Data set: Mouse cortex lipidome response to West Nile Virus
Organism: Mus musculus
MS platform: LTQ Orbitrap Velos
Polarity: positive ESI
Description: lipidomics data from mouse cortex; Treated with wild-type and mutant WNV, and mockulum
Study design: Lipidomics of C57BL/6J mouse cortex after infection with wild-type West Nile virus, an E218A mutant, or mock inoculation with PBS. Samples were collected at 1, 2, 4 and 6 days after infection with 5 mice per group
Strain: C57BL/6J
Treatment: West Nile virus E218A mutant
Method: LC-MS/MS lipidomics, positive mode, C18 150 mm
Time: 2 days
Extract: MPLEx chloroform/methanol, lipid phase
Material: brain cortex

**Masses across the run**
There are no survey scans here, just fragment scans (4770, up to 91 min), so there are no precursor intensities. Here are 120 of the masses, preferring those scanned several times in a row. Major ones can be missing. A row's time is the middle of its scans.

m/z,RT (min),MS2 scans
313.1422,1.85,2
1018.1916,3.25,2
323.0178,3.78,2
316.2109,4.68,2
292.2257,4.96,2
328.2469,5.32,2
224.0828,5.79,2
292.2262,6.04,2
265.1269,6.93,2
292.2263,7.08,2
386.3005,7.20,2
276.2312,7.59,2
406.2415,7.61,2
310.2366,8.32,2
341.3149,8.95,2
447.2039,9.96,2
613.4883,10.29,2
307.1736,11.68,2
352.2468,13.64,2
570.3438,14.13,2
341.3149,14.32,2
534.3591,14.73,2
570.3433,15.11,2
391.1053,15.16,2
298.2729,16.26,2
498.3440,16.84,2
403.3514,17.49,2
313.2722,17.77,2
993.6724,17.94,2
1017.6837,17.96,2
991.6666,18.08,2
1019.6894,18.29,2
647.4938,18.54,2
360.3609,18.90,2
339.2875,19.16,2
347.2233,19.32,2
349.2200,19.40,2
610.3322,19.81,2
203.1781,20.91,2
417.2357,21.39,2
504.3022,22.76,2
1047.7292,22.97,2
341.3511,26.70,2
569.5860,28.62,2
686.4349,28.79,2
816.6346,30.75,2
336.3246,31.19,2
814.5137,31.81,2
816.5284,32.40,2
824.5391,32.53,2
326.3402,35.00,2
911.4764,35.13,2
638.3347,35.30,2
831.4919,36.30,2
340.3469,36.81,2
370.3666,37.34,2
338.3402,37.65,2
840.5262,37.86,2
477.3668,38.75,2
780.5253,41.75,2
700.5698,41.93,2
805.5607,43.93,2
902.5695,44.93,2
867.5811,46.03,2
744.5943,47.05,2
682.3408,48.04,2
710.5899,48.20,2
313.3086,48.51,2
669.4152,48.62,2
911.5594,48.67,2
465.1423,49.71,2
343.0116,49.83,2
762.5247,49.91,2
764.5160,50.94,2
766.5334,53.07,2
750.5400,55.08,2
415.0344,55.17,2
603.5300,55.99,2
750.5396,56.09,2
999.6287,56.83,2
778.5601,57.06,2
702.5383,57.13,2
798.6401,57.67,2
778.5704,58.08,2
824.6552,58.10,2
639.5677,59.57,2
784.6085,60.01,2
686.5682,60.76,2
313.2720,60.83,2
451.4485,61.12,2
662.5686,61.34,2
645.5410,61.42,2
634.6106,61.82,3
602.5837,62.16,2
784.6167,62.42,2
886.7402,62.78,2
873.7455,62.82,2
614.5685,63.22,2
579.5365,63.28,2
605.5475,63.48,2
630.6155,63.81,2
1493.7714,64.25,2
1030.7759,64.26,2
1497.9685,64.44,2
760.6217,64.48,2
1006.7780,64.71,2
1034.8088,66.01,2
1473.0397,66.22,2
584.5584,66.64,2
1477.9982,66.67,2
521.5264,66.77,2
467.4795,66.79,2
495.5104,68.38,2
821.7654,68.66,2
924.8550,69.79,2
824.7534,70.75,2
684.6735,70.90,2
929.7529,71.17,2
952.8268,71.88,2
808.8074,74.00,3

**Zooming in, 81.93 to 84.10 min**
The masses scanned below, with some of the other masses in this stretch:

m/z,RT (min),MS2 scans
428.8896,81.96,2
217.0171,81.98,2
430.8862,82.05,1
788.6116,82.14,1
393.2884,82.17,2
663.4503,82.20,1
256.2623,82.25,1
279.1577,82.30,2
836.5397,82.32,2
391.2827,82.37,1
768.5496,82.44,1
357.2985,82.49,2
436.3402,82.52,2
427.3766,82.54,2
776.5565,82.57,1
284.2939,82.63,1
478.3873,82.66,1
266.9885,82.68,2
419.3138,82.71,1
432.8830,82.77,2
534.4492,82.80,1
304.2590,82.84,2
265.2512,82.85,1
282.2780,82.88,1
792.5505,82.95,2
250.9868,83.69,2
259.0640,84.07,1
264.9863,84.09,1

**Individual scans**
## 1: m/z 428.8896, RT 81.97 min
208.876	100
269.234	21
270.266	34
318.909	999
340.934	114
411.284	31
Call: Composition C9H16Cl6O4P+; not identified further. This scan alone may not settle the call. Much of the strong signal is not assigned to this ion.

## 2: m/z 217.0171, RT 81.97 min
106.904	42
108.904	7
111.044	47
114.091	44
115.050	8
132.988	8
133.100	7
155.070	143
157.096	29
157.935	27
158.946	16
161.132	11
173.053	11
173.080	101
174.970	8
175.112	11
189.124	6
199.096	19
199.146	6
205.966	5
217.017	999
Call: Fragments with one fitting formula: 111.044 C6H7O2+.

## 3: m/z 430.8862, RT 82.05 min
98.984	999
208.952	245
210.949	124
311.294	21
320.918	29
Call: Reads as inorganic or metal-containing ion. Estimated probability 0.80.

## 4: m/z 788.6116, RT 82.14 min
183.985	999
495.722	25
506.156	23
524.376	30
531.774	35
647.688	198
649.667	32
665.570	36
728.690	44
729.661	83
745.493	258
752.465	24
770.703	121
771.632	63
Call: Ion formula probably C44H87NO8P+. This scan alone may not settle the call.

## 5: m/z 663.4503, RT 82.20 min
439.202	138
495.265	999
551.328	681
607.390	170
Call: Likely Tris(2,4-di-tert-butylphenyl)phosphate, CC(C)(C)c1ccc(OP(=O)(Oc2ccc(C(C)(C)C)cc2C(C)(C)C)Oc2ccc(C(C)(C)C)cc2C(C)(C)C)c(C(C)(C)C)c1 (C42H63O4P, [M+H]+). Estimated probability 0.80. Class: Organic phosphoric acids and derivatives.
Possible structures for C42H63O4P [M+H]+ (probability): Tris(2,4-di-tert-butylphenyl)phosphate, CC(C)(C)c1ccc(OP(=O)(Oc2ccc(C(C)(C)C)cc2C(C)(C)C)Oc2ccc(C(C)(C)C)cc2C(C)(C)C)c(C(C)(C)C)c1 (0.80); tris(3,5-ditert-butylphenyl) phosphate, CC(C)(C)c1cc(OP(=O)(Oc2cc(C(C)(C)C)cc(C(C)(C)C)c2)Oc2cc(C(C)(C)C)cc(C(C)(C)C)c2)cc(C(C)(C)C)c1 (0.04); none of these (0.16)
Assigned peaks: 439.202: C26H32O4P+; 495.265: C30H40O4P+; 551.328: C34H48O4P+; 607.390: C38H56O4P+ loss of C4H8

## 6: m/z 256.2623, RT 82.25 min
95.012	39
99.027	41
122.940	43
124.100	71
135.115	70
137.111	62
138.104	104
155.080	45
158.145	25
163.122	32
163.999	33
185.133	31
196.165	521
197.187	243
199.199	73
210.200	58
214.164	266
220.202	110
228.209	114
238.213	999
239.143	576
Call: Ion formula probably C16H34NO+. This scan alone may not settle the call. Much of the strong signal is not assigned to this ion.

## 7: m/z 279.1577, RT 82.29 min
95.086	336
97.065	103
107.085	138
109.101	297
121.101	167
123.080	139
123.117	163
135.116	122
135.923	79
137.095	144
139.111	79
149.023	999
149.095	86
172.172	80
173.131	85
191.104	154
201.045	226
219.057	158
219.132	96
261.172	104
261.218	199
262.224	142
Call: Ion C16H23O4+, likely [M+H]+ of C16H22O4; structure open. Estimated probability 0.96. Class: Benzene and substituted derivatives.
Assigned peaks: 95.086: C7H11+; 97.065: C6H9O+; 107.085: C8H11+; 109.101: C8H13+; 121.101: C9H13+; 123.080: C8H11O+; 123.117: C9H15+; 135.116: C10H15+; 137.095: C9H13O+; 139.111: C9H15O+; 149.023: C8H5O3+; 149.095: C10H13O+

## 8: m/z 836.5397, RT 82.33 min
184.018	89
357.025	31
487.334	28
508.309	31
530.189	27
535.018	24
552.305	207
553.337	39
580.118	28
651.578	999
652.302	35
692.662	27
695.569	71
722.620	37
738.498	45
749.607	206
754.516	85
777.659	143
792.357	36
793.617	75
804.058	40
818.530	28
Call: Ion formula probably C46H79NO10P+.

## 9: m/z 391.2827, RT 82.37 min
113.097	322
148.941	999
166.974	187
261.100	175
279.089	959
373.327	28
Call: Ion formula probably C24H39O4+. This scan alone may not settle the call. Much of the strong signal is not assigned to this ion.

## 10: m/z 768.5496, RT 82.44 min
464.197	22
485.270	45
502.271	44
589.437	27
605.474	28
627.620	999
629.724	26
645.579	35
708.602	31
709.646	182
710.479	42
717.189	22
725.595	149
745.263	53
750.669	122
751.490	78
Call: Ion formula probably C43H79NO8P+. Much of the strong signal is not assigned to this ion.

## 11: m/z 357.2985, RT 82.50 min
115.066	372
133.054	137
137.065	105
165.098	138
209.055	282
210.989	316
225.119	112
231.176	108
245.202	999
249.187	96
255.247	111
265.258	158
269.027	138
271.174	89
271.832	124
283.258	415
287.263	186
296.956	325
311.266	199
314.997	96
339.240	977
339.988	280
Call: Ion formula probably C21H41O4+. This scan alone may not settle the call. Much of the strong signal is not assigned to this ion.

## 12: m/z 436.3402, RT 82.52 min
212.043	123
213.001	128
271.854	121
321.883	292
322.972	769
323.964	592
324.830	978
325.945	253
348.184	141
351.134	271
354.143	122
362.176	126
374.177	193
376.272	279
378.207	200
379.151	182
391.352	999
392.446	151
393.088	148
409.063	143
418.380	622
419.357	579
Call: Ion formula probably C26H46NO4+. Much of the strong signal is not assigned to this ion.

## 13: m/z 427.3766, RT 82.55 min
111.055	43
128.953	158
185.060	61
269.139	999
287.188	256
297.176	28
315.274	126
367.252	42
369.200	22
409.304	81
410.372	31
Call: Composition C26H51O4+; not identified further. This scan alone may not settle the call. Much of the strong signal is not assigned to this ion.

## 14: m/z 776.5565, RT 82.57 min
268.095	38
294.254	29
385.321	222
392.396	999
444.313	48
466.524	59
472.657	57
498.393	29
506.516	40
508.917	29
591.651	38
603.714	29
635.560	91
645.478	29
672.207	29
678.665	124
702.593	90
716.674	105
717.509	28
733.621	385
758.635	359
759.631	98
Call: Ion formula probably C45H79NO7P+. This scan alone may not settle the call. Much of the strong signal is not assigned to this ion.

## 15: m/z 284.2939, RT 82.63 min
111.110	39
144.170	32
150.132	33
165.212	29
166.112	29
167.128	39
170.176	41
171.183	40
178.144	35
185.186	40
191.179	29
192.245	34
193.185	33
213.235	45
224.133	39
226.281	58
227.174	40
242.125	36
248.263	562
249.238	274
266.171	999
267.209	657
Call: Ion formula probably C18H38NO+.

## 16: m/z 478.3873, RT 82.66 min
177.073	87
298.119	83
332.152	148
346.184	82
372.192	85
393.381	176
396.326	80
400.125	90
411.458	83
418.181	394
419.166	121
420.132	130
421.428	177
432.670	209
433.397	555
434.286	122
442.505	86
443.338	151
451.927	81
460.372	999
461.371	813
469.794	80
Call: Ion formula probably C29H52NO4+.

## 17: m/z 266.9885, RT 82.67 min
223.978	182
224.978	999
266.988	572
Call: Reads as inorganic or metal-containing ion. Estimated probability 0.80.

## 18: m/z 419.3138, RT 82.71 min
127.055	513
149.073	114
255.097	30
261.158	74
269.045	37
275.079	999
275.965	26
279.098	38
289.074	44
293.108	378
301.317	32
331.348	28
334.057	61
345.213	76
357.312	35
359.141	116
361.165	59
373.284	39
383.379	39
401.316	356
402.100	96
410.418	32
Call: Ion formula probably C26H43O4+. This scan alone may not settle the call. Much of the strong signal is not assigned to this ion.

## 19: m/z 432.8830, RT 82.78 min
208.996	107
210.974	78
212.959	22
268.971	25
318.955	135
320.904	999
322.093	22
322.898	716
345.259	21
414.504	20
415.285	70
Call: Reads as inorganic or metal-containing ion. This scan alone may not settle the call. Estimated probability 0.78.

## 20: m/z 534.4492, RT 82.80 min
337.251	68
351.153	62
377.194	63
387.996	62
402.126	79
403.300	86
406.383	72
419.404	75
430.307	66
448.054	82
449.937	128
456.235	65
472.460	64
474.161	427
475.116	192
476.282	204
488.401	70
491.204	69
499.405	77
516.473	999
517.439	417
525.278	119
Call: Ion formula probably C33H60NO4+. This scan alone may not settle the call. Much of the strong signal is not assigned to this ion.

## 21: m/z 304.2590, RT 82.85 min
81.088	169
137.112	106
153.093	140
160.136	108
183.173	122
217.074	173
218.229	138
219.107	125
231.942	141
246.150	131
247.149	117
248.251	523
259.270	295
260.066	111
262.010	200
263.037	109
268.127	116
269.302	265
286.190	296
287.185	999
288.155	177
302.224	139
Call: Composition C18H35NNaO+; not identified further. Another ion of the same compound would help confirm this. Much of the strong signal is not assigned to this ion.

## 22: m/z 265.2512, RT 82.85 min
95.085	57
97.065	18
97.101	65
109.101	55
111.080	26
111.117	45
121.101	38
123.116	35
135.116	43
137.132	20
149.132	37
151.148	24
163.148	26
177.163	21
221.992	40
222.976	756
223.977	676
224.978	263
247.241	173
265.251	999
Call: Composition C18H33O+; not identified further.

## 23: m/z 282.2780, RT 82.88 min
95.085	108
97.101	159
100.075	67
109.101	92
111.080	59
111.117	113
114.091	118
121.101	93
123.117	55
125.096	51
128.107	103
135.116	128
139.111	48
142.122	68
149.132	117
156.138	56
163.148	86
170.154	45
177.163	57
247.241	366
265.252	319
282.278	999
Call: A weak lead: FA 18:1 amide, C18H35NO, [M+H]+. Estimated probability 0.53.
Assigned peaks: 95.085: C7H11+; 97.101: C7H13+; 100.075: C5H10NO+; 109.101: C8H13+; 111.080: C7H11O+; 111.117: C8H15+; 114.091: C6H12NO+; 121.101: C9H13+; 123.117: C9H15+; 125.096: C8H13O+; 128.107: C7H14NO+; 135.116: C10H15+; 139.111: C9H15O+; 142.122: C8H16NO+; 149.132: C11H17+; 156.138: C9H18NO+; 170.154: C10H20NO+; 247.241: C18H31+ loss of H2O + NH3; 265.252: C18H33O+ loss of NH3; 282.278: C18H36NO+ (precursor)

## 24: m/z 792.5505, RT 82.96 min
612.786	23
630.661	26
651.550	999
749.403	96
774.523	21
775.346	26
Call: Composition C45H79NO8P+; not identified further. Estimated probability 0.98. Class: Glycerophospholipids. This scan alone may not settle the call.

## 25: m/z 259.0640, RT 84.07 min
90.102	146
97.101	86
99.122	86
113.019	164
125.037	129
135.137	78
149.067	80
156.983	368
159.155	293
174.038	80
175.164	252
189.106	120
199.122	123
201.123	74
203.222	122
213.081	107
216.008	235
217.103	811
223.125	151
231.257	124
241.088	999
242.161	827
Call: Fragments with one fitting formula: 97.101 C7H13+.

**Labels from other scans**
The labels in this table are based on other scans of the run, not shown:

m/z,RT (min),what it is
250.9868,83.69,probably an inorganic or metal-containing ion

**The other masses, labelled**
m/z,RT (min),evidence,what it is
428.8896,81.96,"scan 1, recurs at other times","probably C9H16Cl6O4P+ (the spectrum may be mixed) (perhaps background, or a peak's tail)"
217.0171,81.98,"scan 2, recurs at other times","unknown (perhaps background, or a peak's tail)"
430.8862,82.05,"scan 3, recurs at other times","probably an inorganic or metal-containing ion (perhaps background, or a peak's tail)"
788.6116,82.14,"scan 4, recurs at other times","tentatively C44H87NO8P+ (perhaps background, or a peak's tail)"
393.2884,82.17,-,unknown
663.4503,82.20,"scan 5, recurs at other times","likely Tris(2,4-di-tert-butylphenyl)phosphate, C42H63O4P [M+H]+, usually a lab contaminant (perhaps background, or a peak's tail)"
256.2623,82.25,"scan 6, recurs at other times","tentatively C16H34NO+ (the spectrum may be mixed) (perhaps background, or a peak's tail)"
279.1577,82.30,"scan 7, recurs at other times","probably C16H22O4 [M+H]+ (perhaps background, or a peak's tail)"
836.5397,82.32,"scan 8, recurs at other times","tentatively C46H79NO10P+ (perhaps background, or a peak's tail)"
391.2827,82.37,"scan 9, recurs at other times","tentatively C24H39O4+ (the spectrum may be mixed) (perhaps background, or a peak's tail)"
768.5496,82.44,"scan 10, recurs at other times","tentatively C43H79NO8P+ (the spectrum may be mixed) (perhaps background, or a peak's tail)"
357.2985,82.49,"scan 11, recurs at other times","tentatively C21H41O4+ (the spectrum may be mixed) (perhaps background, or a peak's tail)"
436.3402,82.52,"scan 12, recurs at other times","tentatively C26H46NO4+ (the spectrum may be mixed) (perhaps background, or a peak's tail)"
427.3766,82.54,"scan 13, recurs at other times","probably C26H51O4+ (the spectrum may be mixed) (perhaps background, or a peak's tail)"
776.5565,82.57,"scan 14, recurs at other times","tentatively C45H79NO7P+ (the spectrum may be mixed) (perhaps background, or a peak's tail)"
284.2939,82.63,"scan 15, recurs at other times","tentatively C18H38NO+ (perhaps background, or a peak's tail)"
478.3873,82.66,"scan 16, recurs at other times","tentatively C29H52NO4+ (perhaps background, or a peak's tail)"
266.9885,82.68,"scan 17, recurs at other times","probably an inorganic or metal-containing ion (perhaps background, or a peak's tail)"
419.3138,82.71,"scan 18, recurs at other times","tentatively C26H43O4+ (the spectrum may be mixed) (perhaps background, or a peak's tail)"
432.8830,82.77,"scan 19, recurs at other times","probably an inorganic or metal-containing ion (perhaps background, or a peak's tail)"
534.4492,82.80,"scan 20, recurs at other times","tentatively C33H60NO4+ (the spectrum may be mixed) (perhaps background, or a peak's tail)"
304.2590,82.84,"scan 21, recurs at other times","probably C18H35NNaO+ (the spectrum may be mixed) (perhaps background, or a peak's tail)"
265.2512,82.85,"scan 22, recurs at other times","probably C18H33O+ (perhaps background, or a peak's tail)"
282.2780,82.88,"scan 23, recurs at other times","tentatively FA 18:1 amide, C18H35NO [M+H]+, usually a lab contaminant (perhaps background, or a peak's tail)"
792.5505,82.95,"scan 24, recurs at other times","probably C45H79NO8P+ (perhaps background, or a peak's tail)"
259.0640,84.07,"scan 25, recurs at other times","unknown (perhaps background, or a peak's tail)"
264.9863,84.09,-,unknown